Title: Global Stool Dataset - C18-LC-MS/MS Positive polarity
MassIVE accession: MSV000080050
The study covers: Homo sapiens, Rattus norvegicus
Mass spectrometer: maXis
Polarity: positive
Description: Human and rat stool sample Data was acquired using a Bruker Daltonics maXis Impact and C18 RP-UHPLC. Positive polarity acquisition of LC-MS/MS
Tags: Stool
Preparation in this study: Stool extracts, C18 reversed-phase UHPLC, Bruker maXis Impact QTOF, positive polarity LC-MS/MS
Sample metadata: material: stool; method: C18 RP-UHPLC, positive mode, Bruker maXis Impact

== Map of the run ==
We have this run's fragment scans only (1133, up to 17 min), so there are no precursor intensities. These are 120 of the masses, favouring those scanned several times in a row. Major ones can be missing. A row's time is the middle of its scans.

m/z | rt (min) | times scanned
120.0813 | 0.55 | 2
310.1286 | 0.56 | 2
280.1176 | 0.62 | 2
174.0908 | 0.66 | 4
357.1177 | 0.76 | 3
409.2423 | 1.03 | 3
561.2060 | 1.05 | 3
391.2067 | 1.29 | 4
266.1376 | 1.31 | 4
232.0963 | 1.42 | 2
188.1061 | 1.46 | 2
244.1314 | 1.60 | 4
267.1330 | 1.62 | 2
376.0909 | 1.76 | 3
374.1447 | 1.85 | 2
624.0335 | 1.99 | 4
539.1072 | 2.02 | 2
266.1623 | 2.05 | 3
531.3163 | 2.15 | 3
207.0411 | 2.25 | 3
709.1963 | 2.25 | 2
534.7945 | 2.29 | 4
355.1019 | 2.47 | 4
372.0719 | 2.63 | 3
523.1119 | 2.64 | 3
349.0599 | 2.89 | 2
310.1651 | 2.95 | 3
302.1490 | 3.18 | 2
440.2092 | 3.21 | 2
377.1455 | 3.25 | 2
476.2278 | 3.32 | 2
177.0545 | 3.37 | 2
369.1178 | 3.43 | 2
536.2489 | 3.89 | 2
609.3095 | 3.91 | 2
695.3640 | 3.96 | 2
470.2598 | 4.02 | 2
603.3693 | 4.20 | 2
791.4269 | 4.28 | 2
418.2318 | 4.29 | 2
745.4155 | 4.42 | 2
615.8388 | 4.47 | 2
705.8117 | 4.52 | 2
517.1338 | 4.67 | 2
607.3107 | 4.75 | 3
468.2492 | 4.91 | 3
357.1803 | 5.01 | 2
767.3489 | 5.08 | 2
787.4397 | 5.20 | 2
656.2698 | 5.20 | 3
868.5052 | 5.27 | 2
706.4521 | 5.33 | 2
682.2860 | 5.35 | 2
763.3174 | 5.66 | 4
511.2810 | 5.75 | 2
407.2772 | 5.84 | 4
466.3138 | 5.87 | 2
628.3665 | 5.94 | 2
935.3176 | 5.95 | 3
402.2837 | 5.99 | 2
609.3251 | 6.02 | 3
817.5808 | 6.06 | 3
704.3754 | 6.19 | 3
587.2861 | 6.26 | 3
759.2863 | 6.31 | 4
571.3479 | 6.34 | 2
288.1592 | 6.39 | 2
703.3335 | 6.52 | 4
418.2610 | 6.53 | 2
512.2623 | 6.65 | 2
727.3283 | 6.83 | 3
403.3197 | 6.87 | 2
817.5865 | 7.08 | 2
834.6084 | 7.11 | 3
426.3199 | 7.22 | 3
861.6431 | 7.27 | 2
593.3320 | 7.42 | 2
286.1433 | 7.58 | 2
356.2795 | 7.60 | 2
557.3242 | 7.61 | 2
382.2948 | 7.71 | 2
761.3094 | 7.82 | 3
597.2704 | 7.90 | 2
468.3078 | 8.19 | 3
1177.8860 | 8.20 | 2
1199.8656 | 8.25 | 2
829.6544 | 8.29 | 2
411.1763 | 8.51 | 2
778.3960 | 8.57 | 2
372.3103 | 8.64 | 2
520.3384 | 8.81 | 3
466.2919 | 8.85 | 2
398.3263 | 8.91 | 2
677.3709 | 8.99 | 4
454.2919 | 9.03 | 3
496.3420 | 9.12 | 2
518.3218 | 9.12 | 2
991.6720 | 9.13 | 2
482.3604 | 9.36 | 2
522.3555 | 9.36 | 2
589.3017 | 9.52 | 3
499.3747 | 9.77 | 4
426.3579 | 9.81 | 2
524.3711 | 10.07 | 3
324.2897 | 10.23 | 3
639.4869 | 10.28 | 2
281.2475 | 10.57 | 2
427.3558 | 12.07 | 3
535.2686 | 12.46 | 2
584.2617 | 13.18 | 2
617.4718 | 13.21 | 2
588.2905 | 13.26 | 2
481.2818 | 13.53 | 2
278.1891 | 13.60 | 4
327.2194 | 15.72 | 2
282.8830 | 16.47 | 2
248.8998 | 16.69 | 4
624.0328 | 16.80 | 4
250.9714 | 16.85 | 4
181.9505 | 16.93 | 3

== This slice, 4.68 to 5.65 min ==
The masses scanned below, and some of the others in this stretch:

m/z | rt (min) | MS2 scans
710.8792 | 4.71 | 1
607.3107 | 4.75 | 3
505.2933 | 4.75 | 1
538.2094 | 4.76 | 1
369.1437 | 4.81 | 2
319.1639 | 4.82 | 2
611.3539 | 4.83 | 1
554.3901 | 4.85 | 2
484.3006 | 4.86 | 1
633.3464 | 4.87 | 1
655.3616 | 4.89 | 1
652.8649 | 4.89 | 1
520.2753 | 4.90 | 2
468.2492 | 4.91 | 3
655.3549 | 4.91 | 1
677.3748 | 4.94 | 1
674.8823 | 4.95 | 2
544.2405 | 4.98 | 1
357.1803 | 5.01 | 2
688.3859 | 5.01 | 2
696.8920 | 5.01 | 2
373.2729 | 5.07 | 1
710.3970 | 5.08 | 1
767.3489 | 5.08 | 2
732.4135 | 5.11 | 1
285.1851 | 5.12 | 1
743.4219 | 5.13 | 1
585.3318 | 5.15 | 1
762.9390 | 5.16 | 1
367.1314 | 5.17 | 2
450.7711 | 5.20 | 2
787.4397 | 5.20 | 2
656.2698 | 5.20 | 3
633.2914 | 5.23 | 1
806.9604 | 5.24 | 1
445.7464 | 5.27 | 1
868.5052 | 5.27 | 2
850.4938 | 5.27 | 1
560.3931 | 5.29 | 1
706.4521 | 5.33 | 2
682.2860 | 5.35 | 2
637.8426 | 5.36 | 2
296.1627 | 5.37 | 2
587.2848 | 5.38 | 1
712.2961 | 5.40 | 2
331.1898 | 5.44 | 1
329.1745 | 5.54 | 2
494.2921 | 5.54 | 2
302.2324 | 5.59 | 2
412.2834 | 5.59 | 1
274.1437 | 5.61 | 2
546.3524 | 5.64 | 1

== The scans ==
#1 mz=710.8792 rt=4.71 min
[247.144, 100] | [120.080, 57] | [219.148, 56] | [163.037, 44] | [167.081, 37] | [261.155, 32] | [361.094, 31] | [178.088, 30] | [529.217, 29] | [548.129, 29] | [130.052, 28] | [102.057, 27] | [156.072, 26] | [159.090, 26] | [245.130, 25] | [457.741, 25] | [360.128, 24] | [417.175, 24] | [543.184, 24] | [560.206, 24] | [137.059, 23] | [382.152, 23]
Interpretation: By mass alone: 159.090 C10H11N2+, 120.080 C8H10N+. Commonly read as 159.090 (tryptophan immonium), 120.080 (phenylalanine immonium), though other structures fit. Formula: undetermined. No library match.

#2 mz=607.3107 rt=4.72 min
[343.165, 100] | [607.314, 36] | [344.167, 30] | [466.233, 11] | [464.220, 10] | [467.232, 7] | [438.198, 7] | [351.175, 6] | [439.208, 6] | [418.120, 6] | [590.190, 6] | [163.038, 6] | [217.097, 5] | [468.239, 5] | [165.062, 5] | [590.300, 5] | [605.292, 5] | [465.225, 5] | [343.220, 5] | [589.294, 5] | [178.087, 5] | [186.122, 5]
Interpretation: Ion formula probably C33H43N4O7+. Confidence 0.80. Likely class: Tetrapyrroles and derivatives.
Peak formulas, by exact mass: 607.314 C33H43N4O7+ (precursor); 467.232 C30H31N2O3+; 466.233 C26H32N3O5+; 465.225 C28H33O6+; 439.208 C26H31O6+; 351.175 C26H23O+; 343.165 C19H23N2O4+; 217.097 C12H13N2O2+; 186.122 C8H16N3O2+; 163.038 C9H7O3+

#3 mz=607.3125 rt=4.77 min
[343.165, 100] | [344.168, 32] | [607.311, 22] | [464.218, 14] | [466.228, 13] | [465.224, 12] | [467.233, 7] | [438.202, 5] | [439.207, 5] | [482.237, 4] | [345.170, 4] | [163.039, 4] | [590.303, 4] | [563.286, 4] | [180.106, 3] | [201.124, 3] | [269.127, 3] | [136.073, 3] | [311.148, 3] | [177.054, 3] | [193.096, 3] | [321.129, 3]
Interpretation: Ion C33H43N4O7+, likely [M+H]+ of C33H42N4O7; structure open. Confidence 0.82. Likely class: Tetrapyrroles and derivatives.
Peak formulas, by exact mass: 607.311 C33H43N4O7+ (precursor); 465.224 C28H33O6+; 438.202 C24H28N3O5+; 343.165 C19H23N2O4+

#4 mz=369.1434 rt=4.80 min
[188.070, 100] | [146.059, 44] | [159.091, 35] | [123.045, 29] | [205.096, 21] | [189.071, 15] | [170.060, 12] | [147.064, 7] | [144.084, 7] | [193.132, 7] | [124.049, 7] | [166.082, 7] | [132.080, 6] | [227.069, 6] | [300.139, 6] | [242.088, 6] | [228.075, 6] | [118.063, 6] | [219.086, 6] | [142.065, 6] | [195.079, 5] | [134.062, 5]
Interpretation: Ion C20H21N2O5+, likely [M+H]+ of C20H20N2O5; structure open. Confidence 0.95. Likely class: Carboxylic acids and derivatives.
Chance of each structure for C20H20N2O5 [M+H]+: O=C(CCc1ccc(O)c(O)c1)NC(Cc1c[nH]c2ccccc12)C(=O)O (in silico) 0.20; not listed 0.80
Peak formulas, by exact mass: 227.069 C14H11O3+; 205.096 C11H13N2O2+; 195.079 C14H11O+; 188.070 C11H10NO2+; 170.060 C11H8NO+; 159.091 C10H11N2+; 142.065 C10H8N+; 132.080 C9H10N+; 123.045 C7H7O2+

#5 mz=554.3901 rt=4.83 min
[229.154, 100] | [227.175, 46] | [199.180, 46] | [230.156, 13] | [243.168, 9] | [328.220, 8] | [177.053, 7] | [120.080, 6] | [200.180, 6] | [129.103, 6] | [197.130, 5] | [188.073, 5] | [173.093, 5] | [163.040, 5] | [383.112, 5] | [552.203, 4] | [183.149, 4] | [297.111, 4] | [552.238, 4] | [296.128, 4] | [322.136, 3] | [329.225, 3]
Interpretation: Ion C28H52N5O6+, likely [M+H]+ of C28H51N5O6; structure open. Confidence 0.91. Likely class: Polypeptides.
Peak formulas, by exact mass: 328.220 C16H30N3O4+; 229.154 C11H21N2O3+; 227.175 C12H23N2O2+; 199.180 C11H23N2O+; 129.103 C6H13N2O+; 120.080 C8H10N+

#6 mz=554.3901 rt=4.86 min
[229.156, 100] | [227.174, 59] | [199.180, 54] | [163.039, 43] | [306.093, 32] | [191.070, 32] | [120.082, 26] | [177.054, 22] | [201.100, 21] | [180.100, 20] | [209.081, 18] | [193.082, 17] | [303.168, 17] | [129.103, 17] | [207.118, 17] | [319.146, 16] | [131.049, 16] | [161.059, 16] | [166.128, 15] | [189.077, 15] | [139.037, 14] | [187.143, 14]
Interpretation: Ion C28H52N5O6+, likely [M+H]+ of C28H51N5O6; structure open. Confidence 0.90. Likely class: Polypeptides. A better scan would help confirm this.
Peak formulas, by exact mass: 319.146 C11H21N5O6+•; 303.168 C17H23N2O3+; 229.156 C14H19N3+•; 227.174 C12H23N2O2+; 199.180 C11H23N2O+; 193.082 C6H13N2O5+; 191.070 C11H11O3+; 189.077 C9H9N4O+; 187.143 C9H19N2O2+; 177.054 C10H9O3+; 163.039 C9H7O3+; 161.059 C10H9O2+; 139.037 C5H5N3O2+•; 131.049 C9H7O+; 129.103 C6H13N2O+

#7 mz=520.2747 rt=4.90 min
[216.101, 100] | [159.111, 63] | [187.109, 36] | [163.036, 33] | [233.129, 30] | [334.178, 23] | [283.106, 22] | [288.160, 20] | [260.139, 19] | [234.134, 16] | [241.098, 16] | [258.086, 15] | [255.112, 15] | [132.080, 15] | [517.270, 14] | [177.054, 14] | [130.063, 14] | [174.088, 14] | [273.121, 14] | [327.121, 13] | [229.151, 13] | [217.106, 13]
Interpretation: By mass alone: 132.080 C9H10N+. Formula: undetermined. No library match.

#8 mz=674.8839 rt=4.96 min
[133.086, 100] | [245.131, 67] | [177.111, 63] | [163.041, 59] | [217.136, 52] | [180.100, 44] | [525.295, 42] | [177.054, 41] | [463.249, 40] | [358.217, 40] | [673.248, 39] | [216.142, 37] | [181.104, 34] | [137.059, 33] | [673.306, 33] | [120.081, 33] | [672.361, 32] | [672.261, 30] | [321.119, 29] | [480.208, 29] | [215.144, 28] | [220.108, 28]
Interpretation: By mass alone: 133.086 C6H13O3+, 120.081 C8H10N+. Commonly read as 133.086 (polyethylene glycol unit), 120.081 (phenylalanine immonium), though other structures fit. Formula: undetermined. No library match.

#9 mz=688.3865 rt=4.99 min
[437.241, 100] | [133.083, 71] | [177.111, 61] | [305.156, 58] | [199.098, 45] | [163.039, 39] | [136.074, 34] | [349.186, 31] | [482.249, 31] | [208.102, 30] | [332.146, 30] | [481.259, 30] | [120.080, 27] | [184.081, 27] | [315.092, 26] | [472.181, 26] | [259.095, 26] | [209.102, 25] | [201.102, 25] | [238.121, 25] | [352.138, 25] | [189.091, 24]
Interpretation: By mass alone: 120.080 C8H10N+. Commonly read as 120.080 (phenylalanine immonium), though other structures fit. Formula: undetermined. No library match.

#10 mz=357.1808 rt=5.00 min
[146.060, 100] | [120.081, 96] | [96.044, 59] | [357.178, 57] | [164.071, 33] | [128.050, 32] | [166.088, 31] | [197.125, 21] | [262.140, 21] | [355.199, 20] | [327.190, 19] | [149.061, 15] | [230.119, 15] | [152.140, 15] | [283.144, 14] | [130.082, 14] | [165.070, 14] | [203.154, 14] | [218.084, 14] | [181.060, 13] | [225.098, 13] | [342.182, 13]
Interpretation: Ion formula probably C20H25N2O4+. Confidence 0.66.
Peak formulas, by exact mass: 357.178 C20H25N2O4+ (precursor); 283.144 C17H19N2O2+ loss of C3H6O2; 225.098 C11H15NO4+•; 203.154 C13H19N2+; 181.060 C8H9N2O3+; 165.070 C13H9+; 164.071 C9H10NO2+; 146.060 C9H8NO+; 120.081 C8H10N+; 96.044 C5H6NO+

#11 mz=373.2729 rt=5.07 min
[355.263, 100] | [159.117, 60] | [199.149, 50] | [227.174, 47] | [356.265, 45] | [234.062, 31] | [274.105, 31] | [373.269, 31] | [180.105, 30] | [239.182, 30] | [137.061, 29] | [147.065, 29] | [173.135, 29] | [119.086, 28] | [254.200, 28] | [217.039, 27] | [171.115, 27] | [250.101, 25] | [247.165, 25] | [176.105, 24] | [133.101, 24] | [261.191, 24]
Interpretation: The ion is C24H37O3+. Much of the strong signal is not assigned to this ion.

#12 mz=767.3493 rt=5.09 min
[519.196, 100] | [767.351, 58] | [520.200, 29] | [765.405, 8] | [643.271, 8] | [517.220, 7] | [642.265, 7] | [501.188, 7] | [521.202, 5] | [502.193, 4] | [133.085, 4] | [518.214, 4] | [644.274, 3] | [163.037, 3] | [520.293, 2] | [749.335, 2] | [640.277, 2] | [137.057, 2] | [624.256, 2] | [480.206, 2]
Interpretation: Ion formula probably C40H47N8O8+. A better scan would help confirm this. Confidence 0.77.
Chance of each structure for C40H46N8O8 [M+H]+: CC1(C)Cc2cc(NC(=O)c3cnn4c3OCC(CC3(C)Cc5cc(NC(=O)c6ccc(=O)[nH]n6)c(N6CCOCC6)cc5O3)C4)c(N3CCOCC3)cc2O1 0.15; not listed 0.85
Peak formulas, by exact mass: 767.351 C40H47N8O8+ (precursor); 643.271 C35H39N4O8+; 642.265 C33H36N7O7+

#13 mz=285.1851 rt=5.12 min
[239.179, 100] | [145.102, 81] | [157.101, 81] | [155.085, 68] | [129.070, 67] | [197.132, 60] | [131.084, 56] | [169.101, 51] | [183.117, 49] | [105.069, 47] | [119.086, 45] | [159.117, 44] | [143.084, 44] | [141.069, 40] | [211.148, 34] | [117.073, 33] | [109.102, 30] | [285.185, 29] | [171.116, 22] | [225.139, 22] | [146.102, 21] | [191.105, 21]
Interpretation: The ion is C19H25O2+. Confidence 0.98.
Peak formulas, by exact mass: 285.185 C19H25O2+ (precursor); 239.179 C18H23+ loss of CH2O2; 211.148 C16H19+ loss of C3H6O2; 197.132 C15H17+ loss of C4H8O2; 191.105 C12H15O2+ loss of C7H10; 183.117 C14H15+; 171.116 C13H15+; 169.101 C13H13+; 159.117 C12H15+; 157.101 C12H13+; 155.085 C12H11+; 141.069 C11H9+; 131.084 C10H11+; 129.070 C10H9+; 119.086 C9H11+; 105.069 C8H9+

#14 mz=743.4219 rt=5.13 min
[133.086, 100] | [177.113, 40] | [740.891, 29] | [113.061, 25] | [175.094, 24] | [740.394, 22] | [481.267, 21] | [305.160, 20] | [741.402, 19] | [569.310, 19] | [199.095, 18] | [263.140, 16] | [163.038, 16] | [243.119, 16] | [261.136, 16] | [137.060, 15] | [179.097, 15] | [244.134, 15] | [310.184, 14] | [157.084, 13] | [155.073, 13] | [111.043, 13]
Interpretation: By mass alone: 137.060 C8H9O2+, 133.086 C6H13O3+. Commonly read as 133.086 (polyethylene glycol unit), though other structures fit. Formula: undetermined. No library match.

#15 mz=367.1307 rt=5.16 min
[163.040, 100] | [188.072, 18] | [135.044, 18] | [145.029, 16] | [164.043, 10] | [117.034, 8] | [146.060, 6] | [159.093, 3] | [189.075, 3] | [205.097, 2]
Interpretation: [M+H]+ of C20H18N2O5, probably N-Caffeoyltryptophan, O=C(C=Cc1ccc(O)c(O)c1)NC(Cc1c[nH]c2ccccc12)C(=O)O.

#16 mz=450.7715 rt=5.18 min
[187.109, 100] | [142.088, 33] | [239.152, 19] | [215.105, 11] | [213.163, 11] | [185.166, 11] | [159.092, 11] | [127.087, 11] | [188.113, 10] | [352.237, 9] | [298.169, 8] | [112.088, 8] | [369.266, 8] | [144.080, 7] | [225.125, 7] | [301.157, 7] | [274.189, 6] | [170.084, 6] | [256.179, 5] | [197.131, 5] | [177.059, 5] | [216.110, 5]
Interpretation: By mass alone: 144.080 C10H10N+, 127.087 C6H11N2O+. Formula: undetermined. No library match.

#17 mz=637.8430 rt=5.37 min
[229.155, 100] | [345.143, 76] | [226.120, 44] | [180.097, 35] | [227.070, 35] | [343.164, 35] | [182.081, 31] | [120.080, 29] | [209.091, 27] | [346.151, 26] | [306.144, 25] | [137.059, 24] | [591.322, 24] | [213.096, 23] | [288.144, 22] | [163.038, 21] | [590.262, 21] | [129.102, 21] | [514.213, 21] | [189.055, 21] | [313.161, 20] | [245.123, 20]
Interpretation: By mass alone: 120.080 C8H10N+. Commonly read as 120.080 (phenylalanine immonium), though other structures fit. Formula: undetermined. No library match.

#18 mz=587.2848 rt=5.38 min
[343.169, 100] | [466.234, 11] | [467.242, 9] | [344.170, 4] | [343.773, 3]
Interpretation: Ion C33H39N4O6+, likely [M+H]+ of C33H38N4O6; structure open. Confidence 0.79. Likely class: Tetrapyrroles and derivatives.
Chance of each structure for C33H38N4O6 [M+H]+: C=CC1=C(C)C(Cc2[nH]c(C=C3N=C(CC4NC(=O)C(C)=C4C=C)C(C)=C3CCC(=O)O)c(CCC(=O)O)c2C)NC1=O (in silico) 0.12; not listed 0.88
Peak formulas, by exact mass: 343.169 C24H23O2+

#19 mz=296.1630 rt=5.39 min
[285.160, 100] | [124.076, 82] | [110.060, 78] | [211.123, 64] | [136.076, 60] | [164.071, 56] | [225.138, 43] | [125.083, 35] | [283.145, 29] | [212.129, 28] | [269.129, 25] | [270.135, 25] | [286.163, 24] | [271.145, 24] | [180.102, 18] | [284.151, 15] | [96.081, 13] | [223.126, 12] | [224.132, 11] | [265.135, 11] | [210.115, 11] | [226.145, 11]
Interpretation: By mass alone: 136.076 C8H10NO+, 124.076 C7H10NO+, 96.081 C6H10N+. Commonly read as 136.076 (tyrosine immonium), though other structures fit. Formula: undetermined. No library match.

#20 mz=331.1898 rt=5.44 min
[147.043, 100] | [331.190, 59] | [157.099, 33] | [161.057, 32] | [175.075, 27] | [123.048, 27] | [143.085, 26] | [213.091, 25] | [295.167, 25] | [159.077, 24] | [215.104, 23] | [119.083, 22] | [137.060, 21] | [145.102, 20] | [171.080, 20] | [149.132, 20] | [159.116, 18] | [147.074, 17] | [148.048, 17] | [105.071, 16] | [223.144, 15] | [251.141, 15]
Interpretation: Ion C20H27O4+, likely [M+H]+ of C20H26O4; structure open. Confidence 0.82.
Peak formulas, by exact mass: 331.190 C20H27O4+ (precursor); 295.167 C20H23O2+ loss of 2 H2O; 251.141 C18H19O+; 213.091 C14H13O2+; 175.075 C11H11O2+; 171.080 C12H11O+; 159.116 C12H15+; 149.132 C11H17+; 147.043 C9H7O2+; 145.102 C11H13+; 143.085 C11H11+; 137.060 C8H9O2+; 105.071 C8H9+

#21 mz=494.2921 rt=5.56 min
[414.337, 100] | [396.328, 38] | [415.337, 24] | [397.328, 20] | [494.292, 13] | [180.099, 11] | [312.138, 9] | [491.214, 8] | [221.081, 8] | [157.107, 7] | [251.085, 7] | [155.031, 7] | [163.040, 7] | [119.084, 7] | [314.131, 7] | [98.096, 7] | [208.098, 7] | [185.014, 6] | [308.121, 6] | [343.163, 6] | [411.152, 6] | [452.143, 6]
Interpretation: Ion formula probably C27H44NO5S+. Confidence 0.69.
Peak formulas, by exact mass: 494.292 C27H44NO5S+ (precursor); 414.337 C27H44NO2+ loss of SO3; 221.081 C12H13O4+; 208.098 C8H18NO3S+; 98.096 C6H12N+

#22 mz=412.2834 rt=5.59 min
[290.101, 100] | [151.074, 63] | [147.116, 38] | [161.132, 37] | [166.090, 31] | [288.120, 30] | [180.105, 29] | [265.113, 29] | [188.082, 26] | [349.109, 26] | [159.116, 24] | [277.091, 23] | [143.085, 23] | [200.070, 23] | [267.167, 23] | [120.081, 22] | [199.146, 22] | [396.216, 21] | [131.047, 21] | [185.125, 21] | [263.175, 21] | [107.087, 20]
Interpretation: The ion is C26H38NO3+. A better scan would help confirm this. Much of the strong signal is not assigned to this ion.

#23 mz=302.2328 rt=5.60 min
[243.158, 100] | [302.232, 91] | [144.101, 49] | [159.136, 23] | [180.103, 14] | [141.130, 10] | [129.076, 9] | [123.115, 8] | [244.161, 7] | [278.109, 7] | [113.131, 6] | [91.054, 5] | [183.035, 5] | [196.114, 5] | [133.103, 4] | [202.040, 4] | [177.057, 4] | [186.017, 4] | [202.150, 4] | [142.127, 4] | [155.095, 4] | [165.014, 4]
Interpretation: A weak lead: CAR 9:0, C16H31NO4, [M+H]+. Confidence 0.58.
Peak formulas, by exact mass: 302.232 C16H32NO4+ (precursor); 243.158 C13H23O4+ loss of C3H9N; 144.101 C7H14NO2+; 91.054 C7H7+

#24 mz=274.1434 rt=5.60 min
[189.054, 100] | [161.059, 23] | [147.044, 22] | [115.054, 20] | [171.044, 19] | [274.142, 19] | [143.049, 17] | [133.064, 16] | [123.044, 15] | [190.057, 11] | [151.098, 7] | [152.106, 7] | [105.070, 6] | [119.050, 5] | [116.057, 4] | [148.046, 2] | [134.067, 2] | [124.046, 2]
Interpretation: The ion is C16H20NO3+. Confidence 1.00.
Peak formulas, by exact mass: 274.142 C16H20NO3+ (precursor); 189.054 C11H9O3+ loss of C5H11N; 171.044 C11H7O2+; 161.059 C10H9O2+; 152.106 C9H14NO+; 147.044 C9H7O2+; 143.049 C10H7O+; 133.064 C9H9O+; 123.044 C7H7O2+; 119.050 C8H7O+; 115.054 C9H7+; 105.070 C8H9+

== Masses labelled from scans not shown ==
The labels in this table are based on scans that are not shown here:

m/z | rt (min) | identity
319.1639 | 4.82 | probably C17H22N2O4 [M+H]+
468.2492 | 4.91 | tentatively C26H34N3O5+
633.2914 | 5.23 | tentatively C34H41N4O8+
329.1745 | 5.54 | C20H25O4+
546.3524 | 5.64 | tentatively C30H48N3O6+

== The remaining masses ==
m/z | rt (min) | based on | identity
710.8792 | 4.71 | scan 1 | unassigned
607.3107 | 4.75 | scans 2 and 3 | probably C33H42N4O7 [M+H]+
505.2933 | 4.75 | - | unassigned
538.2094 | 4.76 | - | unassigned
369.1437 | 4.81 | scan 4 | probably C20H20N2O5 [M+H]+
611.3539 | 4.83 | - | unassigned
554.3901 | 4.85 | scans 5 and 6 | probably C28H51N5O6 [M+H]+
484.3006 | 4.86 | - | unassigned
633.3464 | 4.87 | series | probably an ethoxylated polymer, one of a series 44.026 Da apart in neutral mass
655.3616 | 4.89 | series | probably an ethoxylated polymer, one of a series 44.026 Da apart in neutral mass
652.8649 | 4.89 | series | probably an ethoxylated polymer, one of a series 44.026 Da apart in neutral mass
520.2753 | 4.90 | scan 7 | unassigned
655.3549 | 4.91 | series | probably an ethoxylated polymer, one of a series 44.026 Da apart in neutral mass
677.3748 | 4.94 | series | probably an ethoxylated polymer, one of a series 44.026 Da apart in neutral mass
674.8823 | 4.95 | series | probably an ethoxylated polymer, one of a series 44.026 Da apart in neutral mass
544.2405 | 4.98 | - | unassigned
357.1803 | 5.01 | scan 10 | tentatively C20H25N2O4+
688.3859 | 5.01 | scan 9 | unassigned
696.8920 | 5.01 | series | probably an ethoxylated polymer, one of a series 44.026 Da apart in neutral mass
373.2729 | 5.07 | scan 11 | probably C24H37O3+ (the spectrum may be mixed)
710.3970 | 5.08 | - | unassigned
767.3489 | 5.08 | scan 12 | tentatively C40H47N8O8+
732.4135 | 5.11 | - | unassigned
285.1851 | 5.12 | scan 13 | C19H25O2+
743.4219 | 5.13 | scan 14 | unassigned
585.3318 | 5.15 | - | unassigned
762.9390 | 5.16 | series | probably an ethoxylated polymer, one of a series 44.026 Da apart in neutral mass
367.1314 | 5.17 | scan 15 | likely N-Caffeoyltryptophan, C20H18N2O5 [M+H]+
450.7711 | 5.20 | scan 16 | unassigned
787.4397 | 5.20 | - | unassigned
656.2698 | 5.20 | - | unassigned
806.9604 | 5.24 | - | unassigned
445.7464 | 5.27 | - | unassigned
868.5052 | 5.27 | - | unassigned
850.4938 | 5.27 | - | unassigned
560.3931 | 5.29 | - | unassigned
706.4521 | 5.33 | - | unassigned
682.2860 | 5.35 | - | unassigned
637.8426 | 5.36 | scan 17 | unassigned
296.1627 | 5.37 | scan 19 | unassigned
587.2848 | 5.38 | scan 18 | probably C33H38N4O6 [M+H]+
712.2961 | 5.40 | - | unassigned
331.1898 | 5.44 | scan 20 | probably C20H26O4 [M+H]+
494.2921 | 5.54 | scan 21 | tentatively C27H44NO5S+
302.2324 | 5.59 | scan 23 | tentatively CAR 9:0, C16H31NO4 [M+H]+
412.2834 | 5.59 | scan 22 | probably C26H38NO3+ (the spectrum may be mixed)
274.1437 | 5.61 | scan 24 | C16H20NO3+